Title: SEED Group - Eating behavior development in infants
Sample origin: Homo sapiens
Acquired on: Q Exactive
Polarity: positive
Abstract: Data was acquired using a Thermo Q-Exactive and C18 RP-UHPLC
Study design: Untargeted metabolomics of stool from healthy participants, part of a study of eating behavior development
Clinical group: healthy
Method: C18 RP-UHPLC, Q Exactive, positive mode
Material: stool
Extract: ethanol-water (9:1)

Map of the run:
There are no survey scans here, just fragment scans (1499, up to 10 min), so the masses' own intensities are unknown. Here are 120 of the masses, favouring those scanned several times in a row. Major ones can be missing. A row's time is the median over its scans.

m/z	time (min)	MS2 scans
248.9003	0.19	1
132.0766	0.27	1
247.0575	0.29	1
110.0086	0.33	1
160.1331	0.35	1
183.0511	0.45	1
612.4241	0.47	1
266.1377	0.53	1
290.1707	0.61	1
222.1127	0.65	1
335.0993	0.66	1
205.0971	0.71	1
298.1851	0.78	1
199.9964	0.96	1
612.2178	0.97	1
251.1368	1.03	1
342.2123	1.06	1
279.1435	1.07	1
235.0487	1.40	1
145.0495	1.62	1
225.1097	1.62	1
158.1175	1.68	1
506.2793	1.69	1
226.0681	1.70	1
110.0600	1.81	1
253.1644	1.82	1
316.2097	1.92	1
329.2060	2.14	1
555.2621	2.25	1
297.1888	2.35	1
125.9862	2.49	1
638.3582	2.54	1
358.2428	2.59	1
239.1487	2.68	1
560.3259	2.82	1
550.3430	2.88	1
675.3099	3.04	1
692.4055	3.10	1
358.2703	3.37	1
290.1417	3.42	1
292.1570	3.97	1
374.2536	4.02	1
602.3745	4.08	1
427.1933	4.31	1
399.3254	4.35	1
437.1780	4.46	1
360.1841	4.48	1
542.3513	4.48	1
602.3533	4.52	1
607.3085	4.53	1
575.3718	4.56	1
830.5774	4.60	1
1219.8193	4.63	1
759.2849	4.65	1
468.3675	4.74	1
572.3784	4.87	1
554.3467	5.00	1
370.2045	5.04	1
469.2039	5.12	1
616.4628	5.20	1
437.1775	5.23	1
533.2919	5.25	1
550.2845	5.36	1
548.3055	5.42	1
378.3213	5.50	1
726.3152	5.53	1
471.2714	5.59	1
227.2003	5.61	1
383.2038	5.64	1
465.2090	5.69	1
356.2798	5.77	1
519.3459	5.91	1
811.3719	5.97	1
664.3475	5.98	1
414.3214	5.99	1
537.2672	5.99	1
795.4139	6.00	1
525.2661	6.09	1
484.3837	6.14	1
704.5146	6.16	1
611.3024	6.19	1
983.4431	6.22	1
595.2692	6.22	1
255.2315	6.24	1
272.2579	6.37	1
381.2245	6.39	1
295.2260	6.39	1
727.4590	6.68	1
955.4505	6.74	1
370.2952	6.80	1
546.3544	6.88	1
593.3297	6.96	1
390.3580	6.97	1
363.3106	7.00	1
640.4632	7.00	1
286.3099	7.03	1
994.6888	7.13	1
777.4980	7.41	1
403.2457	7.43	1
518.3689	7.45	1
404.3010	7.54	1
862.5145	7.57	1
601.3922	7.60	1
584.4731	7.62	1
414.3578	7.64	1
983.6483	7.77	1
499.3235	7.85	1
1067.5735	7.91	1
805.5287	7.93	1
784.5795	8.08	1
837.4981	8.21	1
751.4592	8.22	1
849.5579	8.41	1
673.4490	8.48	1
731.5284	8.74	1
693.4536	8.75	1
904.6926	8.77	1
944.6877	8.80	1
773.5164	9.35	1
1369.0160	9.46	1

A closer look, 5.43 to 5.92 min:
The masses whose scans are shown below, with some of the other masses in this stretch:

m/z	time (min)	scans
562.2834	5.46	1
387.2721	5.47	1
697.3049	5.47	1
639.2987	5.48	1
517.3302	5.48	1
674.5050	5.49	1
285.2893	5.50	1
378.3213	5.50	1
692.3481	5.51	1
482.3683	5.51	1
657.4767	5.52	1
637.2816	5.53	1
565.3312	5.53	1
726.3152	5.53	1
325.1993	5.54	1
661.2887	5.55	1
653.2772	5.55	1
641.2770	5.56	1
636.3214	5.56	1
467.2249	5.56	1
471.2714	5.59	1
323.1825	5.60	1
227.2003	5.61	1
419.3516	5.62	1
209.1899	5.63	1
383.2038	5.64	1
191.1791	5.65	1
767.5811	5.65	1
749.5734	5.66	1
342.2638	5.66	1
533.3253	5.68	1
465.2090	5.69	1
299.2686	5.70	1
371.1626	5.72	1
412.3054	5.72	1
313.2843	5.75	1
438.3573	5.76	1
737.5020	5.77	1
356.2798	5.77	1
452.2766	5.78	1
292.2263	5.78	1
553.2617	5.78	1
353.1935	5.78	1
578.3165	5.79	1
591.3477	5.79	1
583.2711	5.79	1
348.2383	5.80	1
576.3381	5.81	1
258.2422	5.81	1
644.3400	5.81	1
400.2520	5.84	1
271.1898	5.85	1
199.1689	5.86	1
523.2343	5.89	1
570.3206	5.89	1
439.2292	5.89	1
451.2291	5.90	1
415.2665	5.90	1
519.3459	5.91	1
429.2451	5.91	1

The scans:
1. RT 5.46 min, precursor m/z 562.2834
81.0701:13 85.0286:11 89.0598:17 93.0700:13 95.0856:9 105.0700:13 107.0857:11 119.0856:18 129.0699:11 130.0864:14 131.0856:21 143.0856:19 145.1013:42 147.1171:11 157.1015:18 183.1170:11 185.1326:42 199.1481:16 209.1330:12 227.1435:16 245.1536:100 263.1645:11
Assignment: Ion C26H44NO12+, likely [M+NH4]+ of C26H40O12; structure open. This scan alone may not settle the call.
Peaks:
- m/z 263.1645 C16H23O3+
- m/z 245.1536 C16H21O2+
- m/z 227.1435 C16H19O+
- m/z 209.1330 C16H17+
- m/z 199.1481 C15H19+
- m/z 185.1326 C14H17+
- m/z 183.1170 C14H15+
- m/z 157.1015 C12H13+
- m/z 147.1171 C11H15+
- m/z 145.1013 C11H13+
- m/z 143.0856 C11H11+
- m/z 131.0856 C10H11+
- m/z 129.0699 C10H9+
- m/z 119.0856 C9H11+
- m/z 107.0857 C8H11+
- m/z 105.0700 C8H9+
- m/z 95.0856 C7H11+
- m/z 93.0700 C7H9+
- m/z 89.0598 C4H9O2+
- m/z 85.0286 C4H5O2+
- m/z 81.0701 C6H9+

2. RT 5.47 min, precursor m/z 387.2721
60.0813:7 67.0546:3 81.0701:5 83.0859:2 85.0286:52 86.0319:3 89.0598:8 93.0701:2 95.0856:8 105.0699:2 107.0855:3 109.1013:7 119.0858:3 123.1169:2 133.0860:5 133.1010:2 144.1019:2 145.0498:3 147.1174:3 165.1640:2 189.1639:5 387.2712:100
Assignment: Small ions: 147.1174 C11H15+, 119.0858 C9H11+, 109.1013 C8H13+, 95.0856 C7H11+, 89.0598 C4H9O2+, 85.0286 C4H5O2+, 81.0701 C6H9+, 67.0546 C5H7+, 60.0813 C3H10N+.

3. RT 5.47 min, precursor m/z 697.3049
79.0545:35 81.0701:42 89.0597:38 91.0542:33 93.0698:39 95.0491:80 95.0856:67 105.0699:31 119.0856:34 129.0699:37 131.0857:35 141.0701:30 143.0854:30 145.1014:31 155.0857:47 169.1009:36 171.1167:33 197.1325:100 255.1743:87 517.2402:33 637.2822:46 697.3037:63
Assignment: Neutral losses: C2H4O2 to 637.2822, C6H12O6 to 517.2402. Small ions: 171.1167 C13H15+, 169.1009 C13H13+, 155.0857 C12H11+, 145.1014 C11H13+, 143.0854 C11H11+, 141.0701 C11H9+, 131.0857 C10H11+, 129.0699 C10H9+, 119.0856 C9H11+, 105.0699 C8H9+, 95.0856 C7H11+, 95.0491 C6H7O+, 93.0698 C7H9+, 91.0542 C7H7+, 89.0597 C4H9O2+, 81.0701 C6H9+, 79.0545 C6H7+. Ranked ion formulas (unconfirmed): C27H54O18P+ 0.10.

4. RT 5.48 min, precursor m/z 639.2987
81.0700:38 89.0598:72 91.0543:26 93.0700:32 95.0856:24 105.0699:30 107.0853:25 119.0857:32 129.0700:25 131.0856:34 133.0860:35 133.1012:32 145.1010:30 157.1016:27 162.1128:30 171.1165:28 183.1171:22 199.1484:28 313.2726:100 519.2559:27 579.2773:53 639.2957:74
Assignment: Ion formula probably C30H48NaO13+. Another ion of the same compound would help confirm this.
Peaks:
- m/z 639.2957 precursor
- m/z 579.2773 C28H44NaO11+ (C2H4O2 lost)
- m/z 519.2559 C26H40NaO9+
- m/z 313.2726 C19H37O3+
- m/z 199.1484 C15H19+
- m/z 183.1171 C14H15+
- m/z 171.1165 C13H15+
- m/z 157.1016 C12H13+
- m/z 145.1010 C11H13+
- m/z 131.0856 C10H11+
- m/z 129.0700 C10H9+
- m/z 119.0857 C9H11+
- m/z 107.0853 C8H11+
- m/z 105.0699 C8H9+
- m/z 95.0856 C7H11+
- m/z 93.0700 C7H9+
- m/z 91.0543 C7H7+
- m/z 89.0598 C4H9O2+
- m/z 81.0700 C6H9+

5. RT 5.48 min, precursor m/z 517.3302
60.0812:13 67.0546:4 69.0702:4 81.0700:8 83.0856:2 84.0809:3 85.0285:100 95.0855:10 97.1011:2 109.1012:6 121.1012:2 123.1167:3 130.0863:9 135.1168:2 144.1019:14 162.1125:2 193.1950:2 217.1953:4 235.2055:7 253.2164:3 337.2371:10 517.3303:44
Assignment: Ranked ion formulas (unconfirmed): C26H49N2O6S+ 0.73. If C26H49N2O6S+: fragment formulas: 337.2371 C20H33O4+, 235.2055 C16H27O+, 144.1019 C7H14NO2+, 130.0863 C6H12NO2+, 109.1012 C8H13+, 95.0855 C7H11+, 85.0285 C4H5O2+, 81.0700 C6H9+, 60.0812 C3H10N+.

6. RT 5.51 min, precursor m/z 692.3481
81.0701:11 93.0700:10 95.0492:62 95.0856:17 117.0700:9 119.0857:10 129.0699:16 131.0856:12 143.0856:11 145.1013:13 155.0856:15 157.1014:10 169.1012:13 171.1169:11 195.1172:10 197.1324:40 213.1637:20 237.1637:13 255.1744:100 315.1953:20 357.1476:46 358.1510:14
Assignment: Ranked ion formulas (unconfirmed): C32H54NO15+ 0.70. If right, neutral C32H50O15, [M+NH4]+. If C32H54NO15+: assigned product ions: 357.1476 C24H21O3+, 315.1953 C20H27O3+, 255.1744 C18H23O+, 237.1637 C18H21+, 213.1637 C16H21+, 197.1324 C15H17+, 195.1172 C15H15+, 171.1169 C13H15+, 169.1012 C13H13+, 157.1014 C12H13+, 155.0856 C12H11+, 145.1013 C11H13+, 143.0856 C11H11+, 131.0856 C10H11+, 129.0699 C10H9+, 119.0857 C9H11+, 117.0700 C9H9+, 95.0856 C7H11+, 95.0492 C6H7O+, 93.0700 C7H9+, 81.0701 C6H9+.

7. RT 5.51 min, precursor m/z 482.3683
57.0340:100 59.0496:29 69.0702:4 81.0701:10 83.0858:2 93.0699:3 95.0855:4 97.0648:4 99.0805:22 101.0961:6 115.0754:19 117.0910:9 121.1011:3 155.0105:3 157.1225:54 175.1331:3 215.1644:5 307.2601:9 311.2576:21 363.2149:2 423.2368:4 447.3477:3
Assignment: Ion C24H52NO8+, likely [M+NH4]+ of C24H48O8; structure open.
Structure candidates for C24H48O8 [M+NH4]+, most likely first:
- 10% C=CCOCC(C)OCC(C)OCC(C)OCC(C)OCC(C)OCC(C)OCC(C)O (in silico)
- 8% 1,5,9,13,17,21,25,29-octaoxacyclodotriacontane, C1COCCCOCCCOCCCOCCCOCCCOCCCOCCCOC1
- 82% not listed
Peaks:
- m/z 215.1644 C12H23O3+
- m/z 157.1225 C9H17O2+
- m/z 117.0910 C6H13O2+
- m/z 115.0754 C6H11O2+
- m/z 101.0961 C6H13O+
- m/z 99.0805 C6H11O+
- m/z 81.0701 C6H9+
- m/z 59.0496 C3H7O+
- m/z 57.0340 C3H5O+

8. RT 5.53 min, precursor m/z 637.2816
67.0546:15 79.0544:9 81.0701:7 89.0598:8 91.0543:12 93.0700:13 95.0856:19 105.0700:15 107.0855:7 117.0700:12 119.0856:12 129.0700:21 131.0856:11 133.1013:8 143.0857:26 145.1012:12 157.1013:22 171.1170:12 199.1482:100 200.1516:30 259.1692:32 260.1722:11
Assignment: Ion formula probably C30H46NaO13+.
Peaks:
- m/z 259.1692 C17H23O2+
- m/z 199.1482 C15H19+
- m/z 171.1170 C13H15+
- m/z 157.1013 C12H13+
- m/z 145.1012 C11H13+
- m/z 143.0857 C11H11+
- m/z 131.0856 C10H11+
- m/z 129.0700 C10H9+
- m/z 119.0856 C9H11+
- m/z 117.0700 C9H9+
- m/z 107.0855 C8H11+
- m/z 105.0700 C8H9+
- m/z 95.0856 C7H11+
- m/z 93.0700 C7H9+
- m/z 91.0543 C7H7+
- m/z 89.0598 C4H9O2+
- m/z 81.0701 C6H9+
- m/z 79.0544 C6H7+
- m/z 67.0546 C5H7+

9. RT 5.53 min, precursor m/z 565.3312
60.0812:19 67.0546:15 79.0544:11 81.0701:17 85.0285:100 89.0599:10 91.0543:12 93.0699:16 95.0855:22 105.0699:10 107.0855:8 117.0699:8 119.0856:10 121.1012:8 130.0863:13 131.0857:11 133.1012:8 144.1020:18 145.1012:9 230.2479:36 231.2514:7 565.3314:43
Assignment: Small ions: 145.1012 C11H13+, 144.1020 C7H14NO2+, 131.0857 C10H11+, 130.0863 C6H12NO2+, 121.1012 C9H13+, 119.0856 C9H11+, 117.0699 C9H9+, 107.0855 C8H11+, 105.0699 C8H9+, 95.0855 C7H11+, 93.0699 C7H9+, 91.0543 C7H7+, 89.0599 C4H9O2+, 85.0285 C4H5O2+, 81.0701 C6H9+, 79.0544 C6H7+, 67.0546 C5H7+, 60.0812 C3H10N+. Ranked ion formulas (unconfirmed): C26H49N2O11+ 0.12.

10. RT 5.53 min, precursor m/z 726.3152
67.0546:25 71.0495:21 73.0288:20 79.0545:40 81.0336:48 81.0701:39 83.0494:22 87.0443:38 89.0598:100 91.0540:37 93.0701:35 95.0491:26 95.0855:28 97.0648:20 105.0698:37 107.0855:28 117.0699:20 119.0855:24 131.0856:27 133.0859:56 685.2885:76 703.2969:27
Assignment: Small ions: 131.0856 C10H11+, 119.0855 C9H11+, 117.0699 C9H9+, 107.0855 C8H11+, 105.0698 C8H9+, 97.0648 C6H9O+, 95.0855 C7H11+, 95.0491 C6H7O+, 93.0701 C7H9+, 91.0540 C7H7+, 89.0598 C4H9O2+, 87.0443 C4H7O2+, 83.0494 C5H7O+, 81.0701 C6H9+, 81.0336 C5H5O+, 79.0545 C6H7+, 73.0288 C3H5O2+, 71.0495 C4H7O+, 67.0546 C5H7+. Ranked ion formulas (unconfirmed): C31H52NO18+ 0.40.

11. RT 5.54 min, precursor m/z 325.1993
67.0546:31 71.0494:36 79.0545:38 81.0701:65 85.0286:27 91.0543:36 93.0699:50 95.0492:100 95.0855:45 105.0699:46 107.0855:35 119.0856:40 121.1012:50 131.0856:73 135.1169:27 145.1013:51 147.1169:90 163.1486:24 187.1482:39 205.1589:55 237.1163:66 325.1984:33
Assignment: Small ions: 163.1486 C12H19+, 147.1169 C11H15+, 145.1013 C11H13+, 135.1169 C10H15+, 131.0856 C10H11+, 121.1012 C9H13+, 119.0856 C9H11+, 107.0855 C8H11+, 105.0699 C8H9+, 95.0855 C7H11+, 95.0492 C6H7O+, 93.0699 C7H9+, 91.0543 C7H7+, 85.0286 C4H5O2+, 81.0701 C6H9+, 79.0545 C6H7+, 71.0494 C4H7O+, 67.0546 C5H7+.

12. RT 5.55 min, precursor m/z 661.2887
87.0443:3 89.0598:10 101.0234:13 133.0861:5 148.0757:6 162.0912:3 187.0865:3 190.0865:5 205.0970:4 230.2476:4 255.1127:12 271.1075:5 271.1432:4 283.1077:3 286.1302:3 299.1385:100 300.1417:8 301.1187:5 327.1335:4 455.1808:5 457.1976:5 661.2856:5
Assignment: Small ions: 101.0234 C4H5O3+, 89.0598 C4H9O2+.

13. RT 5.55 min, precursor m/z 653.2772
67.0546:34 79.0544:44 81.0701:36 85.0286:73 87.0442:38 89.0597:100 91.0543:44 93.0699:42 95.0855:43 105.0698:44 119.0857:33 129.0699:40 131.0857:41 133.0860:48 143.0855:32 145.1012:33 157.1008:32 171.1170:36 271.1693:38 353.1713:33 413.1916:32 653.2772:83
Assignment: Small ions: 171.1170 C13H15+, 157.1008 C12H13+, 145.1012 C11H13+, 143.0855 C11H11+, 131.0857 C10H11+, 129.0699 C10H9+, 119.0857 C9H11+, 105.0698 C8H9+, 95.0855 C7H11+, 93.0699 C7H9+, 91.0543 C7H7+, 89.0597 C4H9O2+, 87.0442 C4H7O2+, 85.0286 C4H5O2+, 81.0701 C6H9+, 79.0544 C6H7+, 67.0546 C5H7+. Ranked ion formulas (unconfirmed): C27H45N2O16+ 0.26.

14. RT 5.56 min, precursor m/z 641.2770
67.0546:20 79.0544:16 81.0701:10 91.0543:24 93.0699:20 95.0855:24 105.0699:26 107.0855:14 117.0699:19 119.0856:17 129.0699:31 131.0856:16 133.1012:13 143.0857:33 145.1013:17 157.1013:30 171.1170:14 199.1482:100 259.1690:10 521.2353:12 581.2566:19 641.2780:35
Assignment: Neutral losses: C2H4O2 to 581.2566. Small ions: 171.1170 C13H15+, 157.1013 C12H13+, 145.1013 C11H13+, 143.0857 C11H11+, 131.0856 C10H11+, 129.0699 C10H9+, 119.0856 C9H11+, 117.0699 C9H9+, 107.0855 C8H11+, 105.0699 C8H9+, 95.0855 C7H11+, 93.0699 C7H9+, 91.0543 C7H7+, 81.0701 C6H9+, 79.0544 C6H7+, 67.0546 C5H7+. Ranked ion formulas (unconfirmed): C26H45N2O16+ 0.27; C31H45O14+ 0.16; C29H46NaO14+ 0.10.

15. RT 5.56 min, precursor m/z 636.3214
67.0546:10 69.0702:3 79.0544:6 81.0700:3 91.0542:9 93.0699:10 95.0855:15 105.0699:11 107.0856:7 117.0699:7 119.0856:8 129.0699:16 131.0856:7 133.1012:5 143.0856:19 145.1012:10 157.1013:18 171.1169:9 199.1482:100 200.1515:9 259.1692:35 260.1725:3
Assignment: Ranked ion formulas (unconfirmed): C29H50NO14+ 0.69. If right, neutral C29H46O14, [M+NH4]+. If C29H50NO14+: peaks explained: 259.1692 C17H23O2+, 199.1482 C15H19+, 171.1169 C13H15+, 157.1013 C12H13+, 145.1012 C11H13+, 143.0856 C11H11+, 131.0856 C10H11+, 129.0699 C10H9+, 119.0856 C9H11+, 117.0699 C9H9+, 107.0856 C8H11+, 105.0699 C8H9+, 95.0855 C7H11+, 93.0699 C7H9+, 91.0542 C7H7+, 79.0544 C6H7+, 67.0546 C5H7+.

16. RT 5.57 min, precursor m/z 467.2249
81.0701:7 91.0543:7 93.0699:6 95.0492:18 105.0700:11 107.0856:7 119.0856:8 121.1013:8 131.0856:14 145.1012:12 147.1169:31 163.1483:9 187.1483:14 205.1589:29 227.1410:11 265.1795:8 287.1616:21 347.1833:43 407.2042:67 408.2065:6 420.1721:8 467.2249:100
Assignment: Ion C22H36NaO9+, likely [M+Na]+ of C22H36O9; structure open.
Peaks:
- m/z 467.2249 precursor
- m/z 407.2042 C20H32NaO7+ (C2H4O2 lost)
- m/z 347.1833 C18H28NaO5+
- m/z 287.1616 C16H24NaO3+
- m/z 265.1795 C16H25O3+
- m/z 227.1410 C14H20NaO+
- m/z 205.1589 C14H21O+
- m/z 187.1483 C14H19+
- m/z 163.1483 C12H19+
- m/z 147.1169 C11H15+
- m/z 145.1012 C11H13+
- m/z 131.0856 C10H11+
- m/z 121.1013 C9H13+
- m/z 119.0856 C9H11+
- m/z 107.0856 C8H11+
- m/z 105.0700 C8H9+
- m/z 95.0492 C6H7O+
- m/z 93.0699 C7H9+
- m/z 91.0543 C7H7+
- m/z 81.0701 C6H9+

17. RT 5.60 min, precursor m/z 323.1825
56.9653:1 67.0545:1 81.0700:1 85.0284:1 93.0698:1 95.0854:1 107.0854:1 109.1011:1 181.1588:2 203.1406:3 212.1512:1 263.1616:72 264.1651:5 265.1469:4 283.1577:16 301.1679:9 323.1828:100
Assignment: Ion C16H28NaO5+, likely [M+Na]+ of C16H28O5; structure open.
Peaks:
- m/z 323.1828 precursor
- m/z 263.1616 C14H24NaO3+ (C2H4O2 lost)
- m/z 203.1406 C12H20NaO+

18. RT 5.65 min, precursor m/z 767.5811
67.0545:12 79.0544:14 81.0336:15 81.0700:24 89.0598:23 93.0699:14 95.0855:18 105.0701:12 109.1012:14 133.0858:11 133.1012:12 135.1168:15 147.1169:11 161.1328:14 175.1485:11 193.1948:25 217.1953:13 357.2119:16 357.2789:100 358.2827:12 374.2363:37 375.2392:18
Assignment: Ion formula C48H79O7+; adduct and structure open. Another ion of the same compound would help confirm this.
Peaks:
- m/z 357.2789 C24H37O2+
- m/z 217.1953 C16H25+
- m/z 193.1948 C14H25+
- m/z 175.1485 C13H19+
- m/z 161.1328 C12H17+
- m/z 147.1169 C11H15+
- m/z 135.1168 C10H15+
- m/z 109.1012 C8H13+
- m/z 105.0701 C8H9+
- m/z 95.0855 C7H11+
- m/z 93.0699 C7H9+
- m/z 81.0700 C6H9+
- m/z 81.0336 C5H5O+
- m/z 79.0544 C6H7+
- m/z 67.0545 C5H7+

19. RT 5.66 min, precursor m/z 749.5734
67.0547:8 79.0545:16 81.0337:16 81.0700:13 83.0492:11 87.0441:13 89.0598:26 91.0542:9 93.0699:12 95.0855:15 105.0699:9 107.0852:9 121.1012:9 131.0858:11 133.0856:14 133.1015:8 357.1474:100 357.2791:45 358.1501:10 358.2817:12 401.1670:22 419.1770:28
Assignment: Ion formula probably C36H81N2O13+. Another ion of the same compound would help confirm this.
Peaks:
- m/z 401.1670 C15H29O12+
- m/z 357.2791 C24H37O2+
- m/z 131.0858 C10H11+
- m/z 121.1012 C9H13+
- m/z 107.0852 C8H11+
- m/z 105.0699 C8H9+
- m/z 95.0855 C7H11+
- m/z 93.0699 C7H9+
- m/z 91.0542 C7H7+
- m/z 89.0598 C4H9O2+
- m/z 87.0441 C4H7O2+
- m/z 83.0492 C5H7O+
- m/z 81.0700 C6H9+
- m/z 81.0337 C5H5O+
- m/z 79.0545 C6H7+
- m/z 67.0547 C5H7+

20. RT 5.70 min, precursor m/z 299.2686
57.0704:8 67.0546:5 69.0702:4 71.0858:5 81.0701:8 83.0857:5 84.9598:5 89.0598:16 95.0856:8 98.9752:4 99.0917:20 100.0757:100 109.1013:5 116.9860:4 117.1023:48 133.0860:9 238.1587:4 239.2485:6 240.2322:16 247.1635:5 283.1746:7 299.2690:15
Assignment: Small ions: 117.1023 C5H13N2O+, 109.1013 C8H13+, 100.0757 C5H10NO+, 99.0917 C5H11N2+, 95.0856 C7H11+, 89.0598 C4H9O2+, 81.0701 C6H9+, 57.0704 C4H9+. Ranked ion formulas (unconfirmed): C17H35N2O2+ 0.36. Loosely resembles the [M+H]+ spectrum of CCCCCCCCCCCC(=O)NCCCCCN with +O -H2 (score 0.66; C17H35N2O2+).

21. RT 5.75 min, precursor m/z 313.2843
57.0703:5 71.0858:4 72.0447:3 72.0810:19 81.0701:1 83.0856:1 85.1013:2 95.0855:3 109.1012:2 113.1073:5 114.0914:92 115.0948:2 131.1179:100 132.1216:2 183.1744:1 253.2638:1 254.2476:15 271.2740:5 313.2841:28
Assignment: Ion formula C18H37N2O2+; adduct and structure open. Class: Carboximidic acids and derivatives.
Peaks:
- m/z 313.2841 precursor
- m/z 271.2740 C16H35N2O+ (C2H2O lost)
- m/z 254.2476 C16H32NO+ (C2H5NO lost)
- m/z 131.1179 C6H15N2O+
- m/z 114.0914 C6H12NO+
- m/z 113.1073 C6H13N2+
- m/z 72.0810 C4H10N+
- m/z 57.0703 C4H9+

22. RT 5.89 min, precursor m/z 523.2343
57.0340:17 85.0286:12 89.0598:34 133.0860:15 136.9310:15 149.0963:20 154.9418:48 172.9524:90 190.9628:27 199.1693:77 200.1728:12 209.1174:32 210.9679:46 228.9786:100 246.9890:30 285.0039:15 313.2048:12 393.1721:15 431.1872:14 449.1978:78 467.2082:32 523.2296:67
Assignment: Small ions: 149.0963 C10H13O+, 89.0598 C4H9O2+, 85.0286 C4H5O2+, 57.0340 C3H5O+.

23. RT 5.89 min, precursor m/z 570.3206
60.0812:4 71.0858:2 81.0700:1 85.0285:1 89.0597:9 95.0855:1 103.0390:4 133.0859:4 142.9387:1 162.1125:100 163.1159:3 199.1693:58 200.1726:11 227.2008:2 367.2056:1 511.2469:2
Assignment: Ranked ion formulas (unconfirmed): C36H44NO5+ 0.59. If C36H44NO5+: fragment formulas: 199.1693 C12H23O2+, 162.1125 C7H16NO3+.

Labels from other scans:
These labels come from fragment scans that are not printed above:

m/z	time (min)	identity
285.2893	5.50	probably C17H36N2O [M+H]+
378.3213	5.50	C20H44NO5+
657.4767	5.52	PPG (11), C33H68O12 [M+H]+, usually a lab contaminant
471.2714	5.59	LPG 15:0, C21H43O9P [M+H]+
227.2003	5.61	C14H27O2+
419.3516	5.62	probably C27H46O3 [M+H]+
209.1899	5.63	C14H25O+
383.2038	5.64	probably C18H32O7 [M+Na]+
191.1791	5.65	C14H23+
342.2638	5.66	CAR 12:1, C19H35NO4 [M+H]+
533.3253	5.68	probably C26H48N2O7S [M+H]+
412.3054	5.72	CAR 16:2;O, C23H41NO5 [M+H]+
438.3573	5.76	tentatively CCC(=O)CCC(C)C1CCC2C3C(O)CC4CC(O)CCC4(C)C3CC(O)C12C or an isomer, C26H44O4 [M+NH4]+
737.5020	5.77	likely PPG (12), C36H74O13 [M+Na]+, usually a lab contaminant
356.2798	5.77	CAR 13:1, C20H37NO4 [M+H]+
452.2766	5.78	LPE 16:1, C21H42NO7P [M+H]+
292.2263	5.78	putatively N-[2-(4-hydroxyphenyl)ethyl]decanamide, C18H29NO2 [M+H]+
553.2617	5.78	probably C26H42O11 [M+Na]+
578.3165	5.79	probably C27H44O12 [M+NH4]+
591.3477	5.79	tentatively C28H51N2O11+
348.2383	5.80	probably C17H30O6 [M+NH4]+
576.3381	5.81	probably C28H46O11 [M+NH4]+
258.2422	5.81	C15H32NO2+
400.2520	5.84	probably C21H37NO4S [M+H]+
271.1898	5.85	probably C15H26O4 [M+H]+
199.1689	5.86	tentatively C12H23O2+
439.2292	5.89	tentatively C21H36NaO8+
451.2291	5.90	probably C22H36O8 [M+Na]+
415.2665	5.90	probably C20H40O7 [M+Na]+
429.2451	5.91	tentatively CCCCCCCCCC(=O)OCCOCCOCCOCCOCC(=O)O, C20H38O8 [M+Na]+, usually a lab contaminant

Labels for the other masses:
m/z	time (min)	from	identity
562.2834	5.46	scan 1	probably C26H40O12 [M+NH4]+
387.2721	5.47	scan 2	unassigned
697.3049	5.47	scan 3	unassigned
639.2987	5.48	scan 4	tentatively C30H48NaO13+
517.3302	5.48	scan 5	unassigned
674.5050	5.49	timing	probably [M+NH4]+ of the molecule that gives 657.4767 (PPG (11)), usually a lab contaminant
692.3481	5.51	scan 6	unassigned
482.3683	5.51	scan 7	probably C24H48O8 [M+NH4]+
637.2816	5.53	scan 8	tentatively C30H46NaO13+
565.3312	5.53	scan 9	unassigned
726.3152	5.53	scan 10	unassigned
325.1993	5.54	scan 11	unassigned
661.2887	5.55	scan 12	unassigned
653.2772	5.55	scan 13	unassigned
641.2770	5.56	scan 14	unassigned
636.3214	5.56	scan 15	unassigned
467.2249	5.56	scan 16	probably C22H36O9 [M+Na]+
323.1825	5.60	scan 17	probably C16H28O5 [M+Na]+
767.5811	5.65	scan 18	probably C48H79O7+
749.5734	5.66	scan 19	tentatively C36H81N2O13+
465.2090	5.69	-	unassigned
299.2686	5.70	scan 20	unassigned
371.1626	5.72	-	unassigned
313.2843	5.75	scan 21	C18H37N2O2+
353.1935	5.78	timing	probably [M+Na]+ of the molecule that gives 348.2383 (C17H30O6)
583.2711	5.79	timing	probably [M+Na]+ of the molecule that gives 578.3165 (C27H44O12)
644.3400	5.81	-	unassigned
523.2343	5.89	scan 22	unassigned
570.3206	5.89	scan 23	unassigned
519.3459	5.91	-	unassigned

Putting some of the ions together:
- At 5.52 min, 2 masses probably come from one molecule, PPG (11) (C33H68O12), usually a lab contaminant: 657.4767 [M+H]+ and 674.5050 [M+NH4]+.
- At 5.79 min, 2 masses probably come from one molecule, C27H44O12: 578.3165 [M+NH4]+ and 583.2711 [M+Na]+.
- At 5.80 min, 2 masses probably come from one molecule, C17H30O6: 348.2383 [M+NH4]+ and 353.1935 [M+Na]+.